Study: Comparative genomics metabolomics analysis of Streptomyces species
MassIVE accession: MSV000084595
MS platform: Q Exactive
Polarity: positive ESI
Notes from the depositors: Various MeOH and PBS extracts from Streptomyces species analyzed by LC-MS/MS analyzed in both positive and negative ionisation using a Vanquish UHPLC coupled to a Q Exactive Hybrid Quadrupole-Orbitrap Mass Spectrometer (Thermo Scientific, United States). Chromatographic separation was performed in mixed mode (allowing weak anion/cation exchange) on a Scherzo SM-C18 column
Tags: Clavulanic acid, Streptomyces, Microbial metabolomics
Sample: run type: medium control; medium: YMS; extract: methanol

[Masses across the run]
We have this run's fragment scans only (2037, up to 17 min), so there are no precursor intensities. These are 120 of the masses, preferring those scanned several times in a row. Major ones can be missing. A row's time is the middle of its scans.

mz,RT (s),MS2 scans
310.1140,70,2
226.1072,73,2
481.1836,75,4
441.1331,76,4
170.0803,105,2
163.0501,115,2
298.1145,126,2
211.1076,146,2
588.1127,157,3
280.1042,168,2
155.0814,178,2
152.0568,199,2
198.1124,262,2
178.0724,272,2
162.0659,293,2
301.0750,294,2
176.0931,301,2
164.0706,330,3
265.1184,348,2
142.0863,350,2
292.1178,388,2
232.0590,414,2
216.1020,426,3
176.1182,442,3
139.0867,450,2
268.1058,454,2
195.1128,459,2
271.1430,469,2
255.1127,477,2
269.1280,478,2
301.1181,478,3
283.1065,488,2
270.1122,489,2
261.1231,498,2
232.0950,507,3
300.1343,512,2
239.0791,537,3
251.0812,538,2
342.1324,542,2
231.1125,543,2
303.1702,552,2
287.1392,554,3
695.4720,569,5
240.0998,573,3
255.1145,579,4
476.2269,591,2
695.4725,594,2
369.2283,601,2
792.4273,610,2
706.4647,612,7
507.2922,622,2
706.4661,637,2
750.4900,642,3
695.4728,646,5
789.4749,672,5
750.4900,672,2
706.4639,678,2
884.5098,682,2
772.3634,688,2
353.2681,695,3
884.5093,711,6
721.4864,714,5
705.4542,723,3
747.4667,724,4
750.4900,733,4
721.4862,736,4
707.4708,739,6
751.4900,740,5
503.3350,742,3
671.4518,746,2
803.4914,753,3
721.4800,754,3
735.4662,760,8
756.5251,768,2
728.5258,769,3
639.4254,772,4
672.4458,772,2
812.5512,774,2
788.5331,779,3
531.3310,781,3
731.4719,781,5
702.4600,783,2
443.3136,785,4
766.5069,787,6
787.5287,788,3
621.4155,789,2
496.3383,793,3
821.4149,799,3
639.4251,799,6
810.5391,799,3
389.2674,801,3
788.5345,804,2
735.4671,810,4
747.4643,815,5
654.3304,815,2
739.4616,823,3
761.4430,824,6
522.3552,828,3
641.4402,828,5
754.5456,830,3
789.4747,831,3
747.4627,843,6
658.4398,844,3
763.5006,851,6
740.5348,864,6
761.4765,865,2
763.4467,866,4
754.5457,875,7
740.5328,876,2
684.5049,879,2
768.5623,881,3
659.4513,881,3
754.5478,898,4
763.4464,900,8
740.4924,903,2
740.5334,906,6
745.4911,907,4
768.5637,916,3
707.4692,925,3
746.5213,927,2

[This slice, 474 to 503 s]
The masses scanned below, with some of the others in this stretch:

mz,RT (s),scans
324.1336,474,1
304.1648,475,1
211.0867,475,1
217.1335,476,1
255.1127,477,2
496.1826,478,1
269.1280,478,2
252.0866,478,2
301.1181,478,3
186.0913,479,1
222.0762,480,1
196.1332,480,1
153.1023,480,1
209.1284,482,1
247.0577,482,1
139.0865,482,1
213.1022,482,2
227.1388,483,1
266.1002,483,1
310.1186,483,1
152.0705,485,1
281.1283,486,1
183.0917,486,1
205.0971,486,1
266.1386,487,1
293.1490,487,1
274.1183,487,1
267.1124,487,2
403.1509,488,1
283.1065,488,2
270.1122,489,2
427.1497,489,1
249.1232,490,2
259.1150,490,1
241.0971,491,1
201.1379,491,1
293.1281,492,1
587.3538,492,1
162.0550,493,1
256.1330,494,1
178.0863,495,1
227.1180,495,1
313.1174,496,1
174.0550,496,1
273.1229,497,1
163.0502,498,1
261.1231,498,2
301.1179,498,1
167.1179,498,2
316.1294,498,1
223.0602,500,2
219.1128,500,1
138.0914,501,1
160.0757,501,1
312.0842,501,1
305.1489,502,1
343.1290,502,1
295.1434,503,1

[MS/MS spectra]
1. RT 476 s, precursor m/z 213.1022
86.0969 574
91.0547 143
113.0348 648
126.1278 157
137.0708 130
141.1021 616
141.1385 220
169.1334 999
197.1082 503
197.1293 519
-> Best ion formula, uncertain: C13H13N2O+. This scan alone may not settle the call. Some main peaks are unassigned, so the spectrum may be mixed.

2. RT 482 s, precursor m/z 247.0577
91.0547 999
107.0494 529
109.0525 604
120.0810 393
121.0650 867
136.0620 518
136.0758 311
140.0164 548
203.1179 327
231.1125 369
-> By mass alone: 136.0620 C5H6N5+, 121.0650 C8H9O+, 107.0494 C7H7O+, 91.0547 C7H7+. Possible markers: 136.0620 (protonated adenine), 91.0547 (benzyl or tropylium). Formula: undetermined. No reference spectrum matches.

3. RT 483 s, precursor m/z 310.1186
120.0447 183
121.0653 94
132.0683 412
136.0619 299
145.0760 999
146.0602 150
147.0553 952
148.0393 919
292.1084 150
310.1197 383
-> C17H16N3O3+; most likely C17H15N3O3 as [M+H]+. No structure assigned. Confidence 0.92.
Candidates for C17H15N3O3 [M+H]+, with the chance of each:
Isonanangelenin B, Nc1ccccc1C(=O)CC1NC(=O)c2ccccc2NC1=O, p=0.17
Nanangelenin B, Nc1ccccc1C(=O)NC1CC(=O)c2ccccc2NC1=O, p=0.05
other, p=0.78
Peaks:
m/z 310.1197 C17H16N3O3+ precursor
m/z 292.1084 C17H14N3O2+ (loss of H2O)
m/z 148.0393 C8H6NO2+
m/z 147.0553 C8H7N2O+
m/z 146.0602 C9H8NO+
m/z 145.0760 C9H9N2+
m/z 132.0683 C8H8N2+•
m/z 121.0653 C8H9O+
m/z 120.0447 C7H6NO+

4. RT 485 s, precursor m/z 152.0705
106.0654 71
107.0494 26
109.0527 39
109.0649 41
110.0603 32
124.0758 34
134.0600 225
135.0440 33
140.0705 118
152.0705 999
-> The ion is C8H10NO2+. Confidence 0.99.
Peaks:
m/z 152.0705 C8H10NO2+ precursor
m/z 135.0440 C8H7O2+ (loss of NH3)
m/z 134.0600 C8H8NO+ (loss of H2O)
m/z 124.0758 C7H10NO+ (loss of CO)
m/z 110.0603 C6H8NO+ (loss of C2H2O)
m/z 109.0649 C7H9O+ (loss of HNCO)
m/z 109.0527 C6H7NO+•
m/z 107.0494 C7H7O+ (loss of CH3NO)
m/z 106.0654 C7H8N+ (loss of CH2O2)

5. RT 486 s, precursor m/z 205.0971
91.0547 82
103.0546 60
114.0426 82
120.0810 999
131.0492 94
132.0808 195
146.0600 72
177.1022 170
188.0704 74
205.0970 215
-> [M+H]+ of C11H12N2O2; a weak lead is O=C1CNC(=O)C(Cc2ccccc2)N1 or something close to it. Confidence 0.57. Likely class: Carboxylic acids and derivatives.
Peaks:
m/z 205.0970 C11H13N2O2+ precursor
m/z 188.0704 C11H10NO2+ (loss of NH3)
m/z 177.1022 C10H13N2O+ (loss of CO)
m/z 146.0600 C9H8NO+ (loss of C2H5NO)
m/z 132.0808 C9H10N+ (loss of C2H3NO2)
m/z 131.0492 C9H7O+ (loss of C2H6N2O)
m/z 120.0810 C8H10N+ (loss of C3H3NO2)
m/z 103.0546 C8H7+
m/z 91.0547 C7H7+

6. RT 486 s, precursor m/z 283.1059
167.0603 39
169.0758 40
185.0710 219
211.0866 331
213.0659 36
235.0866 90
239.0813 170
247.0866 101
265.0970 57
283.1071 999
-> [M+Na]+ of C14H16N2O3; a weak lead is cyclo(tyrosyl-prolyl), O=C1NC(Cc2ccc(O)cc2)C(=O)N2CCCC12 or something close to it. Another ion of the same compound would help confirm this. Confidence 0.51.
Peaks:
m/z 283.1071 C14H16N2NaO3+ precursor
m/z 213.0659 C12H9N2O2+
m/z 211.0866 C13H11N2O+
m/z 185.0710 C11H9N2O+ (loss of C3H7NaO2)
m/z 169.0758 C11H9N2+
m/z 167.0603 C11H7N2+

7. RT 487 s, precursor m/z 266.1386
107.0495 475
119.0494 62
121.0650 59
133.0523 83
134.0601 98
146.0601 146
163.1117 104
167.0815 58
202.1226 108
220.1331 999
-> The ion is C14H20NO4+. Confidence 1.00. Likely class: Organooxygen compounds.
Peaks:
m/z 220.1331 C13H18NO2+ (loss of CH2O2)
m/z 202.1226 C13H16NO+ (loss of CH2O2 + H2O)
m/z 163.1117 C11H15O+
m/z 146.0601 C9H8NO+
m/z 134.0601 C8H8NO+
m/z 121.0650 C8H9O+
m/z 119.0494 C8H7O+
m/z 107.0495 C7H7O+

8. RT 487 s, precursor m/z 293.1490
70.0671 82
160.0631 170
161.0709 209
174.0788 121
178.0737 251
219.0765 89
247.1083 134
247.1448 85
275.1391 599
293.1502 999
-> Best ion formula, uncertain: C15H21N2O4+. Confidence 0.60.
Peaks:
m/z 293.1502 C15H21N2O4+ precursor
m/z 275.1391 C15H19N2O3+ (loss of H2O)
m/z 247.1448 C14H19N2O2+ (loss of CH2O2)
m/z 247.1083 C13H15N2O3+ (loss of C2H6O)
m/z 219.0765 C11H11N2O3+ (loss of C4H10O)
m/z 178.0737 C9H10N2O2+•
m/z 174.0788 C10H10N2O+•
m/z 161.0709 C9H9N2O+
m/z 160.0631 C9H8N2O+•

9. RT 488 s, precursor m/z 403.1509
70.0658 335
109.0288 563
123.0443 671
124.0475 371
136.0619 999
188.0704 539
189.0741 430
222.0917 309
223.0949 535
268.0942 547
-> By mass alone: 136.0619 C5H6N5+, 123.0443 C7H7O2+, 109.0288 C6H5O2+. Possible markers: 136.0619 (protonated adenine). Formula: undetermined. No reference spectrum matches.

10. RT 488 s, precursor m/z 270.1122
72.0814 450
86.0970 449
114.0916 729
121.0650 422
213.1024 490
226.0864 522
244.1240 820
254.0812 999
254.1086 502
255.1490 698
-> Best ion formula, uncertain: C16H16NO3+. Confidence 0.60.
Peaks:
m/z 254.0812 C15H12NO3+ (loss of CH4)
m/z 226.0864 C14H12NO2+ (loss of C2H4O)
m/z 121.0650 C8H9O+
m/z 72.0814 C4H10N+

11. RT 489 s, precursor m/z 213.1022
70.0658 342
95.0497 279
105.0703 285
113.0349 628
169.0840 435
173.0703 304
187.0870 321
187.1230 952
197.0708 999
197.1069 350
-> C13H13N2O+; most likely C13H12N2O as [M+H]+. No structure assigned.

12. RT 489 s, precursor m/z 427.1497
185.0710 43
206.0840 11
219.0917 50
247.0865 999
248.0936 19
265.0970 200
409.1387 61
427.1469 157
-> The ion is C22H23N2O7+. Confidence 0.92.
Peaks:
m/z 427.1469 C22H23N2O7+ precursor
m/z 265.0970 C16H13N2O2+
m/z 247.0865 C16H11N2O+
m/z 219.0917 C15H11N2+
m/z 185.0710 C11H9N2O+

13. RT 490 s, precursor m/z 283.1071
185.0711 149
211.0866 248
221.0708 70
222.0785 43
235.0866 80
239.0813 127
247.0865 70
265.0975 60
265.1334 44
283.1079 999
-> The ion is C16H15N2O3+. Confidence 1.00.
Peaks:
m/z 283.1079 C16H15N2O3+ precursor
m/z 265.0975 C16H13N2O2+ (loss of H2O)
m/z 247.0865 C16H11N2O+ (loss of 2 H2O)
m/z 239.0813 C14H11N2O2+ (loss of C2H4O)
m/z 235.0866 C15H11N2O+ (loss of CH4O2)
m/z 222.0785 C14H10N2O+•
m/z 221.0708 C14H9N2O+ (loss of C2H6O2)
m/z 211.0866 C13H11N2O+ (loss of C3H4O2)
m/z 185.0711 C11H9N2O+ (loss of C5H6O2)

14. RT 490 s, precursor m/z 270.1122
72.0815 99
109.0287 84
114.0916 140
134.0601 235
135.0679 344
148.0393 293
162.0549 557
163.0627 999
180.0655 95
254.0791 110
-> The ion is C16H16NO3+. Confidence 0.93.
Peaks:
m/z 180.0655 C9H10NO3+ (loss of C7H6)
m/z 163.0627 C9H9NO2+•
m/z 162.0549 C9H8NO2+
m/z 148.0393 C8H6NO2+
m/z 135.0679 C8H9NO+•
m/z 134.0601 C8H8NO+
m/z 109.0287 C6H5O2+
m/z 72.0815 C4H10N+

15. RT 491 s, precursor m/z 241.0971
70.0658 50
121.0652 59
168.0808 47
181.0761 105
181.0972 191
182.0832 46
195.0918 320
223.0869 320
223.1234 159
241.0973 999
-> C14H13N2O2+; most likely C14H12N2O2 as [M+H]+. No structure assigned. Confidence 0.84.
Peaks:
m/z 241.0973 C14H13N2O2+ precursor
m/z 223.0869 C14H11N2O+ (loss of H2O)
m/z 195.0918 C13H11N2+ (loss of CH2O2)
m/z 182.0832 C12H10N2+•
m/z 181.0761 C12H9N2+ (loss of C2H4O2)
m/z 168.0808 C12H10N+ (loss of C2H3NO2)
m/z 121.0652 C8H9O+
m/z 70.0658 C4H8N+

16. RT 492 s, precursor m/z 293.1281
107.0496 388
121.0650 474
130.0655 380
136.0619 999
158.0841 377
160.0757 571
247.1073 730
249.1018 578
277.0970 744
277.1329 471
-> Best ion formula, uncertain: C18H17N2O2+. This scan alone may not settle the call. Confidence 0.70.
Peaks:
m/z 277.0970 C17H13N2O2+ (loss of CH4)
m/z 249.1018 C16H13N2O+ (loss of C2H4O)
m/z 160.0757 C10H10NO+
m/z 158.0841 C10H10N2+•
m/z 130.0655 C9H8N+
m/z 121.0650 C8H9O+
m/z 107.0496 C7H7O+

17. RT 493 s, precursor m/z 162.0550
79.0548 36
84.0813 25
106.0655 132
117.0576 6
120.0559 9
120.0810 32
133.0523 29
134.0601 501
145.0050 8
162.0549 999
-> The ion is C9H8NO2+. Confidence 1.00.
Peaks:
m/z 162.0549 C9H8NO2+ precursor
m/z 134.0601 C8H8NO+ (loss of CO)
m/z 106.0655 C7H8N+ (loss of C2O2)
m/z 79.0548 C6H7+ (loss of C3HNO2)

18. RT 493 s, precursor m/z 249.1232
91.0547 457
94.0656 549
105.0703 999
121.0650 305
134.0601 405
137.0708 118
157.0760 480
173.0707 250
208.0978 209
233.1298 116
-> Best ion formula, uncertain: C13H17N2O3+. Another ion of the same compound would help confirm this. Confidence 0.70.
Peaks:
m/z 208.0978 C11H14NO3+ (loss of C2H3N)
m/z 173.0707 C10H9N2O+ (loss of C3H8O2)
m/z 157.0760 C10H9N2+ (loss of C3H8O3)
m/z 137.0708 C7H9N2O+
m/z 134.0601 C8H8NO+
m/z 121.0650 C8H9O+
m/z 105.0703 C8H9+
m/z 94.0656 C6H8N+
m/z 91.0547 C7H7+

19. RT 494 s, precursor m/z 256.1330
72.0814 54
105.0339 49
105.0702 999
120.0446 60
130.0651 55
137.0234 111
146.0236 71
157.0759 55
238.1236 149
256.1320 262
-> C16H18NO2+; most likely C16H17NO2 as [M+H]+. No structure assigned. Confidence 0.84.
Peaks:
m/z 256.1320 C16H18NO2+ precursor
m/z 238.1236 C16H16NO+ (loss of H2O)
m/z 130.0651 C9H8N+
m/z 120.0446 C7H6NO+
m/z 105.0702 C8H9+
m/z 105.0339 C7H5O+
m/z 72.0814 C4H10N+

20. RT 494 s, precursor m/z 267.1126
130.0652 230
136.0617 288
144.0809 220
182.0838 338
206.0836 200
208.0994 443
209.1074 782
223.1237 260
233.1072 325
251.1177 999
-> Likely calcium adduct ion: CaC10H19N4O2+. Confidence 0.51.

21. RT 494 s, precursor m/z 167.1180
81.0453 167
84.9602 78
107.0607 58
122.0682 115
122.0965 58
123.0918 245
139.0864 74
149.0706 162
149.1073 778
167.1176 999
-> C9H15N2O+; most likely C9H14N2O as [M+H]+. No structure assigned. Confidence 0.82.
Peaks:
m/z 167.1176 C9H15N2O+ precursor
m/z 149.1073 C9H13N2+ (loss of H2O)
m/z 139.0864 C7H11N2O+ (loss of C2H4)
m/z 123.0918 C7H11N2+ (loss of C2H4O)
m/z 122.0965 C8H12N+ (loss of CH3NO)
m/z 107.0607 C6H7N2+ (loss of C3H8O)
m/z 81.0453 C4H5N2+ (loss of C5H10O)

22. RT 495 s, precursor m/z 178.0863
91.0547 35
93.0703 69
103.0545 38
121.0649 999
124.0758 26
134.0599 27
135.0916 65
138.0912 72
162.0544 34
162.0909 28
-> The ion is C10H12NO2+. Confidence 1.00.
Peaks:
m/z 121.0649 C8H9O+ (loss of C2H3NO)
m/z 93.0703 C7H9+ (loss of C3H3NO2)

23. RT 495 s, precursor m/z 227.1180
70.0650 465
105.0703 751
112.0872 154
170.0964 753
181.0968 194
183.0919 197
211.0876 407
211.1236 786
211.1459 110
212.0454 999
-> Best ion formula, uncertain: C14H15N2O+. Confidence 0.86.
Peaks:
m/z 211.0876 C13H11N2O+ (loss of CH4)
m/z 183.0919 C12H11N2+ (loss of C2H4O)
m/z 170.0964 C12H12N+ (loss of C2H3NO)
m/z 105.0703 C8H9+
m/z 70.0650 C4H8N+

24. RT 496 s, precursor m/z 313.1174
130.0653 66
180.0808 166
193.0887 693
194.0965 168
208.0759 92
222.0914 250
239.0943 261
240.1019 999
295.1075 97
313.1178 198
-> C17H17N2O4+; most likely C17H16N2O4 as [M+H]+. No structure assigned. Confidence 0.86.
Candidates for C17H16N2O4 [M+H]+, with the chance of each:
O=C(O)C1Cc2c([nH]c3ccccc23)C(c2ccc(CO)o2)N1 (in silico), p=0.17
NC(=O)C1C2C3COC(O3)C(=O)C2C2c3ccccc3C=CN12, p=0.04
other, p=0.79
Peaks:
m/z 313.1178 C17H17N2O4+ precursor
m/z 295.1075 C17H15N2O3+ (loss of H2O)
m/z 240.1019 C15H14NO2+ (loss of C2H3NO2)
m/z 239.0943 C15H13NO2+•
m/z 222.0914 C15H12NO+ (loss of C2H5NO3)
m/z 208.0759 C14H10NO+
m/z 194.0965 C14H12N+
m/z 193.0887 C14H11N+•
m/z 180.0808 C13H10N+
m/z 130.0653 C9H8N+

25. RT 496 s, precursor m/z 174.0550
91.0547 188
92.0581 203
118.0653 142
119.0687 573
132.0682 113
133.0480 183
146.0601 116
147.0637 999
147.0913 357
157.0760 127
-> C10H8NO2+; most likely C10H7NO2 as [M+H]+. No structure assigned. Some main peaks are unassigned, so the spectrum may be mixed.

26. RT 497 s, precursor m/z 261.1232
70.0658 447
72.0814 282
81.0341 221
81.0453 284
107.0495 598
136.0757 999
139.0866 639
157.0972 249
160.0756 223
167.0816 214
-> Likely cyclo(tyrosyl-prolyl), O=C1NC(Cc2ccc(O)cc2)C(=O)N2CCCC12 or a close isomer (C14H16N2O3, [M+H]+). Confidence 0.77. Likely class: Carboxylic acids and derivatives.
Peaks:
m/z 167.0816 C8H11N2O2+ (loss of C6H6O)
m/z 160.0756 C10H10NO+
m/z 157.0972 C7H13N2O2+
m/z 139.0866 C7H11N2O+
m/z 136.0757 C8H10NO+
m/z 107.0495 C7H7O+
m/z 81.0453 C4H5N2+
m/z 81.0341 C5H5O+
m/z 72.0814 C4H10N+
m/z 70.0658 C4H8N+

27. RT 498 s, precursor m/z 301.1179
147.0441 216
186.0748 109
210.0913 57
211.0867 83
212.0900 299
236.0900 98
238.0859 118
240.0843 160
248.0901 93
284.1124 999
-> The ion is C16H17N2O4+. This scan alone may not settle the call. Some main peaks are unassigned, so the spectrum may be mixed.

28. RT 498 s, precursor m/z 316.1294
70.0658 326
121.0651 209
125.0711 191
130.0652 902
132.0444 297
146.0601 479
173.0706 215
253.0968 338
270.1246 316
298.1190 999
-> C16H18N3O4+; most likely C16H17N3O4 as [M+H]+. No structure assigned. Confidence 0.89.
Candidates for C16H17N3O4 [M+H]+, with the chance of each:
Asperochramide D, O=C1NC(CC2(O)C(=O)Nc3ccccc32)C(=O)N2CCCC12, p=0.32
O=C1C2CC3(O)c4cccc(O)c4NC3N2C(=O)C2CCCN12 (in silico), p=0.03
other, p=0.65
Peaks:
m/z 298.1190 C16H16N3O3+ (loss of H2O)
m/z 270.1246 C15H16N3O2+ (loss of CH2O2)
m/z 253.0968 C15H13N2O2+ (loss of CH5NO2)
m/z 173.0706 C10H9N2O+
m/z 146.0601 C9H8NO+
m/z 132.0444 C8H6NO+
m/z 130.0652 C9H8N+
m/z 125.0711 C6H9N2O+
m/z 121.0651 C8H9O+
m/z 70.0658 C4H8N+

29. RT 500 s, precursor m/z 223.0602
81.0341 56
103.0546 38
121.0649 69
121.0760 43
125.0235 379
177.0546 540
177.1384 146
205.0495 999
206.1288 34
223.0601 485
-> C11H11O5+; most likely C11H10O5 as [M+H]+. No structure assigned. Confidence 0.93.
Peaks:
m/z 223.0601 C11H11O5+ precursor
m/z 205.0495 C11H9O4+ (loss of H2O)
m/z 177.0546 C10H9O3+ (loss of CH2O2)
m/z 125.0235 C6H5O3+ (loss of C5H6O2)
m/z 121.0649 C8H9O+
m/z 81.0341 C5H5O+

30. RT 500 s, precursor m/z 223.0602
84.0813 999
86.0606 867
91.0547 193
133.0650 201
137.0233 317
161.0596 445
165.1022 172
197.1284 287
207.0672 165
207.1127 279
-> By mass alone: 91.0547 C7H7+, 86.0606 C4H8NO+. Possible markers: 91.0547 (benzyl or tropylium). Formula: undetermined. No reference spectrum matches.

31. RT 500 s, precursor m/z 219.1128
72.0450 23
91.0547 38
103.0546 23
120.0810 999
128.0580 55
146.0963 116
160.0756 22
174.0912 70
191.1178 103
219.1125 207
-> The ion is C12H15N2O2+. Confidence 1.00. Likely class: Carboxylic acids and derivatives.
Candidates for C12H14N2O2 [M+H]+, with the chance of each:
Cyclo(L-Phe-Ala), CC1NC(=O)C(Cc2ccccc2)NC1=O, p=0.46
other, p=0.54
Peaks:
m/z 219.1125 C12H15N2O2+ precursor
m/z 191.1178 C11H15N2O+ (loss of CO)
m/z 174.0912 C11H12NO+ (loss of CH3NO)
m/z 146.0963 C10H12N+ (loss of C2H3NO2)
m/z 120.0810 C8H10N+ (loss of C4H5NO2)

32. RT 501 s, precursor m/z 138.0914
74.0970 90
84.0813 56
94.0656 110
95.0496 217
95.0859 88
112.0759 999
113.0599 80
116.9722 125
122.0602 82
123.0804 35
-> The ion is C8H12NO+. Confidence 0.99.
Peaks:
m/z 122.0602 C7H8NO+ (loss of CH4)
m/z 112.0759 C6H10NO+ (loss of C2H2)
m/z 95.0859 C7H11+ (loss of HNCO)
m/z 95.0496 C6H7O+ (loss of C2H5N)
m/z 94.0656 C6H8N+ (loss of C2H4O)
m/z 84.0813 C5H10N+ (loss of C3H2O)

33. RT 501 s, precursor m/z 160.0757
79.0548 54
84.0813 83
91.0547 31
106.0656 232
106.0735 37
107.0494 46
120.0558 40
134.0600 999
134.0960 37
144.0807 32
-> The ion is C10H10NO+. Confidence 1.00.
Peaks:
m/z 134.0600 C8H8NO+ (loss of C2H2)
m/z 107.0494 C7H7O+ (loss of C3H3N)
m/z 106.0656 C7H8N+ (loss of C3H2O)
m/z 79.0548 C6H7+ (loss of C4H3NO)

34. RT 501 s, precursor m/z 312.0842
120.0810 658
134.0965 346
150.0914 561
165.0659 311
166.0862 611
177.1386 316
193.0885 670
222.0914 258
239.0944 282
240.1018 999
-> By mass alone: 150.0914 C9H12NO+, 134.0965 C9H12N+, 120.0810 C8H10N+. Possible markers: 120.0810 (phenylalanine immonium). Tentative formulas, best first: C15H15NNaO5+, score 0.10. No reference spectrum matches.

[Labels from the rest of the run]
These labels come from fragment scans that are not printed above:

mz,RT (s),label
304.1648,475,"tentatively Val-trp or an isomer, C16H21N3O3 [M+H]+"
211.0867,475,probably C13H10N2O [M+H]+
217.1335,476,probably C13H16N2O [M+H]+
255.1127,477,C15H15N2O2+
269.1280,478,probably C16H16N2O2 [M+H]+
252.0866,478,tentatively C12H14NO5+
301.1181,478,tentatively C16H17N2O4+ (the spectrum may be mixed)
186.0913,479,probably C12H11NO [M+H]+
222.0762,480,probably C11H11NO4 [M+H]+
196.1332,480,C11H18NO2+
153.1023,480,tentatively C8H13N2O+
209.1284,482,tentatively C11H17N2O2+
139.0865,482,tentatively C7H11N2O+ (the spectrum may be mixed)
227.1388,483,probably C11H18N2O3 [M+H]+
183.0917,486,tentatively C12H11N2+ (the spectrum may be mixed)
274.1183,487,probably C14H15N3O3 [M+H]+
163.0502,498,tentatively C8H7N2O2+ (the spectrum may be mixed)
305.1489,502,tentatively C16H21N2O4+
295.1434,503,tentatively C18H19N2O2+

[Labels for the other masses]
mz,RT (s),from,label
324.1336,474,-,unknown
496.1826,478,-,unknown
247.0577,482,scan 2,unknown
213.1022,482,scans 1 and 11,probably C13H12N2O [M+H]+
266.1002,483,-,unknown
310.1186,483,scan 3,probably C17H15N3O3 [M+H]+
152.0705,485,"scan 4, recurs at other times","C8H10NO2+ (perhaps background, or a peak's tail)"
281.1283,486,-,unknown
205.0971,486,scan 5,"tentatively O=C1CNC(=O)C(Cc2ccccc2)N1 or an isomer, C11H12N2O2 [M+H]+"
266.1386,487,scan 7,C14H20NO4+
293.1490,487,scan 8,tentatively C15H21N2O4+
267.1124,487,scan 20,probably a calcium adduct ion
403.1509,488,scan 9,unknown
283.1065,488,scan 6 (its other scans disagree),"tentatively cyclo(tyrosyl-prolyl) or an isomer, C14H16N2O3 [M+Na]+"
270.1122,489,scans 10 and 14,tentatively C16H16NO3+
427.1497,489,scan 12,C22H23N2O7+
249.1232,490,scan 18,tentatively C13H17N2O3+
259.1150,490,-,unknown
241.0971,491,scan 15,probably C14H12N2O2 [M+H]+
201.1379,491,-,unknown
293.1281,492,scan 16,tentatively C18H17N2O2+
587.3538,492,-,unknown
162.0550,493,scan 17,C9H8NO2+
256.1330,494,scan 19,probably C16H17NO2 [M+H]+
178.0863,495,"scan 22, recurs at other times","C10H12NO2+ (perhaps background, or a peak's tail)"
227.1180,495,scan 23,tentatively C14H15N2O+
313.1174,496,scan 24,probably C17H16N2O4 [M+H]+
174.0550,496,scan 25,probably C10H7NO2 [M+H]+ (the spectrum may be mixed)
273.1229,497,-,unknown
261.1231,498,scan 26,"likely cyclo(tyrosyl-prolyl) or an isomer, C14H16N2O3 [M+H]+"
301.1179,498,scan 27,probably C16H17N2O4+ (the spectrum may be mixed)
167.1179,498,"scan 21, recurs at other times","probably C9H14N2O [M+H]+ (perhaps background, or a peak's tail)"
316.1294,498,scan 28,probably C16H17N3O4 [M+H]+
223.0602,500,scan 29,probably C11H10O5 [M+H]+
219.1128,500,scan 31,C12H15N2O2+
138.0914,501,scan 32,C8H12NO+
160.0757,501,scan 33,C10H10NO+
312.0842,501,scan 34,unknown
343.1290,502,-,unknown